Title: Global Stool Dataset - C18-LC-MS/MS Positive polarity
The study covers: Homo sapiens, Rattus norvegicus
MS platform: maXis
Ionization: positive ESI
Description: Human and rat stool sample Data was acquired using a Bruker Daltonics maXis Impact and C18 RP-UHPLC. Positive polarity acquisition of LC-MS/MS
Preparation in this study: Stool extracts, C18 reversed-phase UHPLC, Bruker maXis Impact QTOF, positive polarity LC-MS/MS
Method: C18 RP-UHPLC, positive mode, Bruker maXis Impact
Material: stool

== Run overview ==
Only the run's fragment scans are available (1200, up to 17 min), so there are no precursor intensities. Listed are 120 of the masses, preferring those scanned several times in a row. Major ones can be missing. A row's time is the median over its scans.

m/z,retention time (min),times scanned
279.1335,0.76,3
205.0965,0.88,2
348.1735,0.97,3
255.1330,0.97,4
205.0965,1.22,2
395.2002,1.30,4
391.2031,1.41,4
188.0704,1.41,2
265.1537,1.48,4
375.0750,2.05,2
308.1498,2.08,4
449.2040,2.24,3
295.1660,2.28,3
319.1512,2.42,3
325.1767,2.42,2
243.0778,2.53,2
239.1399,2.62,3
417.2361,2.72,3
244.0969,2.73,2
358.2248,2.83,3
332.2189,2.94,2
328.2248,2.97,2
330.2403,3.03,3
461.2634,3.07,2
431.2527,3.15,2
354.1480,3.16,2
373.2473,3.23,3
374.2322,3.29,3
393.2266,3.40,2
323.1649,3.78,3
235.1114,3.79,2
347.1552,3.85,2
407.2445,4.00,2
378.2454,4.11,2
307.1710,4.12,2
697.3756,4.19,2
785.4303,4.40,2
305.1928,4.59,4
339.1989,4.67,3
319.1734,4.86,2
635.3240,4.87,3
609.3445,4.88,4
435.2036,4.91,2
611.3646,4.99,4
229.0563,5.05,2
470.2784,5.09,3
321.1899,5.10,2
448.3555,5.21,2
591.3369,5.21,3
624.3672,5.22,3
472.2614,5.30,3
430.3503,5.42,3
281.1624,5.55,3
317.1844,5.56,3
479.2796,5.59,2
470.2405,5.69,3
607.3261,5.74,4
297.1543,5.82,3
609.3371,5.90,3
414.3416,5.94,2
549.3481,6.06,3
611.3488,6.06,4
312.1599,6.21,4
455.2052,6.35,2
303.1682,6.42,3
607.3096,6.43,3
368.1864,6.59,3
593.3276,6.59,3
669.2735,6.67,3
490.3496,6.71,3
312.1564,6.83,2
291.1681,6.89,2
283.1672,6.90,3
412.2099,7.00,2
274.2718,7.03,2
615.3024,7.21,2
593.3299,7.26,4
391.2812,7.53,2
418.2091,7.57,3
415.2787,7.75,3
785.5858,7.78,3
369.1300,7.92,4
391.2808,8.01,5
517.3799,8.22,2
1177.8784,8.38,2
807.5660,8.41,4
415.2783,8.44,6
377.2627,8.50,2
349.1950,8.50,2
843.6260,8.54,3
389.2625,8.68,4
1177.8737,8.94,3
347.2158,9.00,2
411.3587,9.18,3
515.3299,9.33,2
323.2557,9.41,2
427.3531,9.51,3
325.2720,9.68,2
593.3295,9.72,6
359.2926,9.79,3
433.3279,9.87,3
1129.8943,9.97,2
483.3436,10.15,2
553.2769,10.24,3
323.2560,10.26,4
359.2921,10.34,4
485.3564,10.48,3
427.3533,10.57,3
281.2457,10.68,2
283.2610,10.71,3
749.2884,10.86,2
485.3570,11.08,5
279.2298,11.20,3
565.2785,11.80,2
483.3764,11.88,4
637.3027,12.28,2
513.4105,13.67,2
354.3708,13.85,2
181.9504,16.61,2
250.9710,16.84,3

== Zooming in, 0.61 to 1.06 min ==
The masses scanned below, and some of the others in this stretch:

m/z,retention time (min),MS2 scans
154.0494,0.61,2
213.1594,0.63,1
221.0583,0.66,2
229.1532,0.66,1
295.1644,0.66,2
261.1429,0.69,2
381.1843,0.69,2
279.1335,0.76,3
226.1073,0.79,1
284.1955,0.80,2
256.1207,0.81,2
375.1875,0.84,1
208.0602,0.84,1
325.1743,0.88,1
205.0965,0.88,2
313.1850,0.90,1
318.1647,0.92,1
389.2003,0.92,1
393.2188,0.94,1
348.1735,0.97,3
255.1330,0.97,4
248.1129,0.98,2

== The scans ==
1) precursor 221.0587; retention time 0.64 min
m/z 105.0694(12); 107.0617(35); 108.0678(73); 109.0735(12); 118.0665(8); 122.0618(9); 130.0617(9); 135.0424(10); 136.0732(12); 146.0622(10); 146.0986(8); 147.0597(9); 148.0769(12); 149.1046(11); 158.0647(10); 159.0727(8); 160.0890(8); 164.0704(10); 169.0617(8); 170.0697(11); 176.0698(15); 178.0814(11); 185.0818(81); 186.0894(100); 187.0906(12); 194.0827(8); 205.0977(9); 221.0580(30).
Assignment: C10H10ClN4+; most likely C10H9ClN4 as [M+H]+. No structure assigned. This scan alone may not settle the call.
Ranked candidates for C10H9ClN4 [M+H]+:
  4-N-(6-chloropyridazin-3-yl)benzene-1,4-diamine, Nc1ccc(Nc2ccc(Cl)nn2)cc1: 26%
  4-N-(5-chloropyrimidin-2-yl)benzene-1,4-diamine, Nc1ccc(Nc2ncc(Cl)cn2)cc1: 4%
  Nc1ccc(Nc2nccc(Cl)n2)cc1 (in silico): 3%
  none of these: 67%
Fragment ions:
  105.0694: C8H9+
  108.0678: C6H8N2+•
  136.0732: C6H8N4+•
  170.0697: C10H8N3+ (H2ClN lost)
  185.0818: C10H9N4+ (HCl lost)
  186.0894: C10H10N4+•
  221.0580: C10H10ClN4+ precursor

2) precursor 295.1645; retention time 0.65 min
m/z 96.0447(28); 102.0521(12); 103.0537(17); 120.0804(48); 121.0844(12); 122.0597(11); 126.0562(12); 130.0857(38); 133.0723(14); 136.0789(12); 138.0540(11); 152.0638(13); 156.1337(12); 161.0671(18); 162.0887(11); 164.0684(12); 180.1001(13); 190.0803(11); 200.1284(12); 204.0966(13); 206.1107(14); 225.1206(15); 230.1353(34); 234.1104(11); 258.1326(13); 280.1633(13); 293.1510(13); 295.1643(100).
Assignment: Tentative composition C15H23N2O4+. This scan alone may not settle the call.

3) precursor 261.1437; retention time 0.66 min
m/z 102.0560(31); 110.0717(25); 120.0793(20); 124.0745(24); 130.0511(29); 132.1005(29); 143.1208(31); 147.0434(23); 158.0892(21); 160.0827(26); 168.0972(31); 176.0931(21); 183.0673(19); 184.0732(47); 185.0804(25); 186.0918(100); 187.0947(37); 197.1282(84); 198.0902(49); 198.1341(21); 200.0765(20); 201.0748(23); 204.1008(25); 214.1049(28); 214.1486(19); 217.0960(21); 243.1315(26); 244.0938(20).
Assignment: Precursor loses CH2O2 + H2O to 197.1282. No confident formula. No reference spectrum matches.

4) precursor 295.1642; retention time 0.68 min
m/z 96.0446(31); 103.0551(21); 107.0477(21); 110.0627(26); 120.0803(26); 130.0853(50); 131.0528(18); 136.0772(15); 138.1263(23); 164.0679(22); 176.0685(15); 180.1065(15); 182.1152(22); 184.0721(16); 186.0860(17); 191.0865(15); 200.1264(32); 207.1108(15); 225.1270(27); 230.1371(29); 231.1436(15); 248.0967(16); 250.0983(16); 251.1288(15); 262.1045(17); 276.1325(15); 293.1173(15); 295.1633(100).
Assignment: Small ions: 138.1263 C9H16N+, 120.0803 C8H10N+, 96.0446 C5H6NO+. Ranked ion formulas (unconfirmed): C15H23N2O4+, score 0.09. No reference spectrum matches.

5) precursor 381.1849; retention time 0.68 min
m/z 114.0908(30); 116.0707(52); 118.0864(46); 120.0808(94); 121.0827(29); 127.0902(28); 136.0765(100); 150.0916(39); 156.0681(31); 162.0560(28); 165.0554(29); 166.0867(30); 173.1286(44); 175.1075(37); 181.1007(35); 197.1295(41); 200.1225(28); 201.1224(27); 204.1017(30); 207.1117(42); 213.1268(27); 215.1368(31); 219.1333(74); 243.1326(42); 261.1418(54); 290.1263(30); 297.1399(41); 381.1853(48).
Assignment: Tentative composition C15H29N2O9+. The call may need more than this one scan.

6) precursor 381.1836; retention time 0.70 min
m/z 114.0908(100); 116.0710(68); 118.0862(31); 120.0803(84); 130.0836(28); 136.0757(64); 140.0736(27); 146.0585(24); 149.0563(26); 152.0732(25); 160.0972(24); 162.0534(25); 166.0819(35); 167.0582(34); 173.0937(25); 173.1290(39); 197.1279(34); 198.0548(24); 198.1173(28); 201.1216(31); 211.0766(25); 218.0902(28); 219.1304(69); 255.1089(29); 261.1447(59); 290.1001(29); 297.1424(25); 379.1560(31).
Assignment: Tentative composition C15H29N2O9+. The call may need more than this one scan.

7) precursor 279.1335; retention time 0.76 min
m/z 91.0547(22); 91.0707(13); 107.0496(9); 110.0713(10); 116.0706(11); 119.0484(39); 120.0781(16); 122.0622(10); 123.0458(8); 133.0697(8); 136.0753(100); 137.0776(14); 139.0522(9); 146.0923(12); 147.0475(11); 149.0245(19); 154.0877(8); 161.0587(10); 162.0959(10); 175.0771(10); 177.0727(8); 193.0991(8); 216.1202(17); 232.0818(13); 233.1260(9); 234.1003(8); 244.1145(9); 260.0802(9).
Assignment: C14H19N2O4+; most likely C14H18N2O4 as [M+H]+. No structure assigned. This scan alone may not settle the call.
Fragment ions:
  116.0706: C5H10NO2+
  119.0484: C8H7O+
  136.0753: C8H10NO+
  139.0522: C11H7+
  161.0587: C10H9O2+
  232.0818: C12H12N2O3+•
  233.1260: C13H17N2O2+ (CH2O2 lost)

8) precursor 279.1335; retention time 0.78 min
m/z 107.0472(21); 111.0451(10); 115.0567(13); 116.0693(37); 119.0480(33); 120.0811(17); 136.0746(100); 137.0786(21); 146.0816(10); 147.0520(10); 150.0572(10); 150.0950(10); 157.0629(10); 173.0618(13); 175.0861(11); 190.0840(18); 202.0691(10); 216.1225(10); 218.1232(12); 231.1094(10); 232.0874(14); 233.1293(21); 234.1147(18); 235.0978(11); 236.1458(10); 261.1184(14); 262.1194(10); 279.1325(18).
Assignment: C14H19N2O4+; most likely C14H18N2O4 as [M+H]+. No structure assigned. This scan alone may not settle the call.
Fragment ions:
  116.0693: C5H10NO2+
  119.0480: C8H7O+
  136.0746: C8H10NO+
  157.0629: C11H9O+
  175.0861: C10H11N2O+
  190.0840: C11H12NO2+ (C3H7NO2 lost)
  279.1325: C14H19N2O4+ precursor

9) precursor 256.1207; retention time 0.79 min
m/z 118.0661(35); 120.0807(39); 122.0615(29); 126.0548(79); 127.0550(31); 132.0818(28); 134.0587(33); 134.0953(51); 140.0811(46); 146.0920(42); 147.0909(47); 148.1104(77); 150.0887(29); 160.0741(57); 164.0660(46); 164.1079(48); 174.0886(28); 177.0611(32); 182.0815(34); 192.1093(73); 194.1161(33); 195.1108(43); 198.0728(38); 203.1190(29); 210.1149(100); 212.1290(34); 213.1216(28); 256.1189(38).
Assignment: Precursor loses CH2O2 to 210.1149. Small ions: 148.1104 C10H14N+, 134.0953 C9H12N+, 120.0807 C8H10N+. No confident formula. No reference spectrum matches.

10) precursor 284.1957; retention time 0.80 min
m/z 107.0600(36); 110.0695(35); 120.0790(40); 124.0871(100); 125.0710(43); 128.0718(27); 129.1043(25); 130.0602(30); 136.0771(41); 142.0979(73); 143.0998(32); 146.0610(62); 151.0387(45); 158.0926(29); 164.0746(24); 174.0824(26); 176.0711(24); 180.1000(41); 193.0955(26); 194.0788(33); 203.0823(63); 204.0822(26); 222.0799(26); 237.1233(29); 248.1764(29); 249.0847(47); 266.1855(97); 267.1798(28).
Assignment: Precursor loses H2O to 266.1855. Ranked ion formulas (unconfirmed): C12H31NO4P+, score 0.50; C14H26N3O3+, score 0.12. Assuming C12H31NO4P+: peaks explained: 266.1855 C12H29NO3P+, 120.0790 C8H10N+. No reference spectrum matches.

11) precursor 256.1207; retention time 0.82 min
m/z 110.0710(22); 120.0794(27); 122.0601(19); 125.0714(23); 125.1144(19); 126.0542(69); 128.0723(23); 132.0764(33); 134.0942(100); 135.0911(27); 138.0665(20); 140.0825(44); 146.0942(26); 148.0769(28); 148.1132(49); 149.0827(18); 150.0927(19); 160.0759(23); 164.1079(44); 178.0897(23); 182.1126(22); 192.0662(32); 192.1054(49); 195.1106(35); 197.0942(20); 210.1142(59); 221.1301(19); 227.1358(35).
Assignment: Precursor loses CH2O2 + H2O to 192.1054. Small ions: 122.0601 C7H8NO+, 120.0794 C8H10N+. No confident formula. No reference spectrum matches.

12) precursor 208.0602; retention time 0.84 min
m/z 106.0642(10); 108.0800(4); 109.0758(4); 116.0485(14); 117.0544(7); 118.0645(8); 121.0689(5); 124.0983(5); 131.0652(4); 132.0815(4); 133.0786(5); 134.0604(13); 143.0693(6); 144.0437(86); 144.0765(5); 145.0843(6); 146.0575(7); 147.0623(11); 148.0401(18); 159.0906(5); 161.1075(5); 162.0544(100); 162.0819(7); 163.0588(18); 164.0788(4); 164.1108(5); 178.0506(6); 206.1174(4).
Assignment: Tentative composition C10H10NO4+. This ion alone may not settle the call.
Fragment ions:
  106.0642: C7H8N+
  108.0800: C7H10N+ (C3O4 lost)
  116.0485: C8H6N+ (C2H4O4 lost)
  118.0645: C8H8N+ (C2H2O4 lost)
  144.0437: C9H6NO+ (CH2O2 + H2O lost)
  162.0544: C9H8NO2+ (CH2O2 lost)

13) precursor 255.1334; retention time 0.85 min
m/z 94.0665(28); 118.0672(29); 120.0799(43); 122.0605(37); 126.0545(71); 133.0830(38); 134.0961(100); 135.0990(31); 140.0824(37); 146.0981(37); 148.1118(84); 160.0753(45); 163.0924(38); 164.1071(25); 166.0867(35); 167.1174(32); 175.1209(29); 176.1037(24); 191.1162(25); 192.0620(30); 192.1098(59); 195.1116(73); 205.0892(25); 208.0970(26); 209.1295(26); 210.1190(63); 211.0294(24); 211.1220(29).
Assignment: Tentative composition C12H19N2O4+. This scan alone may not settle the call.
Fragment ions:
  120.0799: C8H10N+
  126.0545: C6H8NO2+
  134.0961: C9H12N+
  148.1118: C10H14N+
  160.0753: C10H10NO+
  167.1174: C9H15N2O+ (C3H4O3 lost)
  175.1209: C11H15N2+ (CH4O4 lost)
  191.1162: C11H15N2O+ (CH2O2 + H2O lost)
  195.1116: C10H15N2O2+ (C2H4O2 lost)

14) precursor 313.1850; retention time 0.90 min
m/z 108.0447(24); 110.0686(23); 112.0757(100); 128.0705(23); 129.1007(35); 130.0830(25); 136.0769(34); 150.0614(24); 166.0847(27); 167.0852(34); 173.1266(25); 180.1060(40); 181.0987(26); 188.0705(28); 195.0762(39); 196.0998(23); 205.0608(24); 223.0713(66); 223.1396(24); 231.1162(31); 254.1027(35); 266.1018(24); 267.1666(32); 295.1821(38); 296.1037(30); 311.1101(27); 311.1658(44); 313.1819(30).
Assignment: Small ions: 128.0705 C6H10NO2+, 112.0757 C6H10NO+. No confident formula. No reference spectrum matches.

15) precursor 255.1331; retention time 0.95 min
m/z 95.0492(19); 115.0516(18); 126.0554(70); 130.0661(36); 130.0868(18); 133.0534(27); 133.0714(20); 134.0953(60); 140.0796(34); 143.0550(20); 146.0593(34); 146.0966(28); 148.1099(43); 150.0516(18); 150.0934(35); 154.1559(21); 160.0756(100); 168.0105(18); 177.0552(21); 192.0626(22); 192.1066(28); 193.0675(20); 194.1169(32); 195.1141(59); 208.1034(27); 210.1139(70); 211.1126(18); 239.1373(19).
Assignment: Tentative composition C12H19N2O4+. This scan alone may not settle the call.

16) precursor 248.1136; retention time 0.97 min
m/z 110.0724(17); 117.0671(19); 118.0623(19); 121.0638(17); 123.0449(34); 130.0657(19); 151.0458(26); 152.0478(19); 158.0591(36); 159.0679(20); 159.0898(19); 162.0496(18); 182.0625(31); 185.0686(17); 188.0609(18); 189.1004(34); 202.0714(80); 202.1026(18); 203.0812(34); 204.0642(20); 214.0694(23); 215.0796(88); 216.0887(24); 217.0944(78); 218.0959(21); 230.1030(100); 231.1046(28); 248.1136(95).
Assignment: Tentative composition C11H14N5O2+. This scan alone may not settle the call.

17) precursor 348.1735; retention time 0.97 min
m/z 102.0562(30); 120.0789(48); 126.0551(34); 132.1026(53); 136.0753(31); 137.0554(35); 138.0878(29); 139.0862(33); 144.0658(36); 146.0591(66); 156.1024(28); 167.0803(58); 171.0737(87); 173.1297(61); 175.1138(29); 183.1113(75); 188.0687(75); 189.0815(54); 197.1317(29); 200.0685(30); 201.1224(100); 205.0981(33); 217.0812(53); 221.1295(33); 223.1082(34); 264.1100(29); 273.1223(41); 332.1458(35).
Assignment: C14H26N3O7+; most likely C14H25N3O7 as [M+H]+. No structure assigned. This scan alone may not settle the call.
Ranked candidates for C14H25N3O7 [M+H]+:
  Ser-Glu-Ile, CCC(C)C(NC(=O)C(CCC(=O)O)NC(=O)C(N)CO)C(=O)O: 7%
  Ser-Glu-Leu, CC(C)CC(NC(=O)C(CCC(=O)O)NC(=O)C(N)CO)C(=O)O: 3%
  none of these: 90%
Fragment ions:
  120.0789: C8H10N+
  136.0753: C8H10NO+
  137.0554: C3H9N2O4+
  139.0862: C7H11N2O+
  146.0591: C9H8NO+
  167.0803: C8H11N2O2+
  183.1113: C9H15N2O2+
  188.0687: C11H10NO2+
  200.0685: C12H10NO2+
  201.1224: C9H17N2O3+
  217.0812: C8H13N2O5+
  264.1100: C13H16N2O4+•

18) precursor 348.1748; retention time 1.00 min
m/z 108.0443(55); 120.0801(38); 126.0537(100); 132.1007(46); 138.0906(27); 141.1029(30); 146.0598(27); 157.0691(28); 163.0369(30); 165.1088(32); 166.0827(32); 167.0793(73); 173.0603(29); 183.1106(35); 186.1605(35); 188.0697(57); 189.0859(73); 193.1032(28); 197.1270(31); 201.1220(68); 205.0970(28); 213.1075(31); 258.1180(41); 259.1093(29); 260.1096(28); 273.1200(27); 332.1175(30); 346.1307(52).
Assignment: C14H26N3O7+; most likely C14H25N3O7 as [M+H]+. No structure assigned. This scan alone may not settle the call.
Ranked candidates for C14H25N3O7 [M+H]+:
  Ser-Glu-Leu, CC(C)CC(NC(=O)C(CCC(=O)O)NC(=O)C(N)CO)C(=O)O: 10%
  Ser-Glu-Ile, CCC(C)C(NC(=O)C(CCC(=O)O)NC(=O)C(N)CO)C(=O)O: 8%
  none of these: 82%
Fragment ions:
  108.0443: C6H6NO+
  120.0801: C8H10N+
  126.0537: C6H8NO2+
  132.1007: C6H14NO2+
  138.0906: C8H12NO+
  146.0598: C9H8NO+
  163.0369: C9H7O3+
  167.0793: C8H11N2O2+
  183.1106: C9H15N2O2+
  188.0697: C11H10NO2+
  189.0859: C7H13N2O4+
  197.1270: C10H17N2O2+
  201.1220: C9H17N2O3+
  213.1075: C6H17N2O6+
  258.1180: C11H18N2O5+•
  260.1096: C11H18NO6+ (C3H8N2O lost)
  273.1200: C12H19NO6+•

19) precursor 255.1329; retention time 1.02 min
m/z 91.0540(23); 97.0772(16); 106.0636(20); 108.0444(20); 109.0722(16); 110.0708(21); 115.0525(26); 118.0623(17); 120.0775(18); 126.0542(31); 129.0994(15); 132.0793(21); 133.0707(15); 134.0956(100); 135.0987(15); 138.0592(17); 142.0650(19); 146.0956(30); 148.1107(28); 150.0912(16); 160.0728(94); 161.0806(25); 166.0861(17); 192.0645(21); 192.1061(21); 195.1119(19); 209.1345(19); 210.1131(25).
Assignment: Tentative composition C12H19N2O4+. This ion alone may not settle the call.
Fragment ions:
  91.0540: C7H7+
  106.0636: C7H8N+
  108.0444: C6H6NO+
  115.0525: C9H7+
  126.0542: C6H8NO2+
  132.0793: C9H10N+
  134.0956: C9H12N+
  142.0650: C10H8N+
  146.0956: C10H12N+
  148.1107: C10H14N+
  161.0806: C7H13O4+ (C5H6N2 lost)
  192.0645: C10H10NO3+
  195.1119: C10H15N2O2+ (C2H4O2 lost)

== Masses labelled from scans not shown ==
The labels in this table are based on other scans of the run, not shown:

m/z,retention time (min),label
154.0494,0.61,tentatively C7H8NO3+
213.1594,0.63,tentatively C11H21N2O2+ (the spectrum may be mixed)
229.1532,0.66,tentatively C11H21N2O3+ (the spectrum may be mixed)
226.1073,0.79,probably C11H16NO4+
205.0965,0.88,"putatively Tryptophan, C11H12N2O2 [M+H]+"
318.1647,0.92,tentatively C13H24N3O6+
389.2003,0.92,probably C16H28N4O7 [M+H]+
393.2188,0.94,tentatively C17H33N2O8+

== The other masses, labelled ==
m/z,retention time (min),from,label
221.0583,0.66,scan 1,probably C10H9ClN4 [M+H]+
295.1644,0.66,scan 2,tentatively C15H23N2O4+
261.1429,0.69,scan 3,unassigned
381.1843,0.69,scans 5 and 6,tentatively C15H29N2O9+
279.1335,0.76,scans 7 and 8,probably C14H18N2O4 [M+H]+
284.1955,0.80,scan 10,unassigned
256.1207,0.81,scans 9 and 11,unassigned
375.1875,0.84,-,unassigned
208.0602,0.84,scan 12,tentatively C10H10NO4+
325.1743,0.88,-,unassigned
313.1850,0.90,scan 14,unassigned
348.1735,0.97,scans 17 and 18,probably C14H25N3O7 [M+H]+
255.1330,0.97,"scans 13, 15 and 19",tentatively C12H19N2O4+
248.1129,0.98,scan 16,tentatively C11H14N5O2+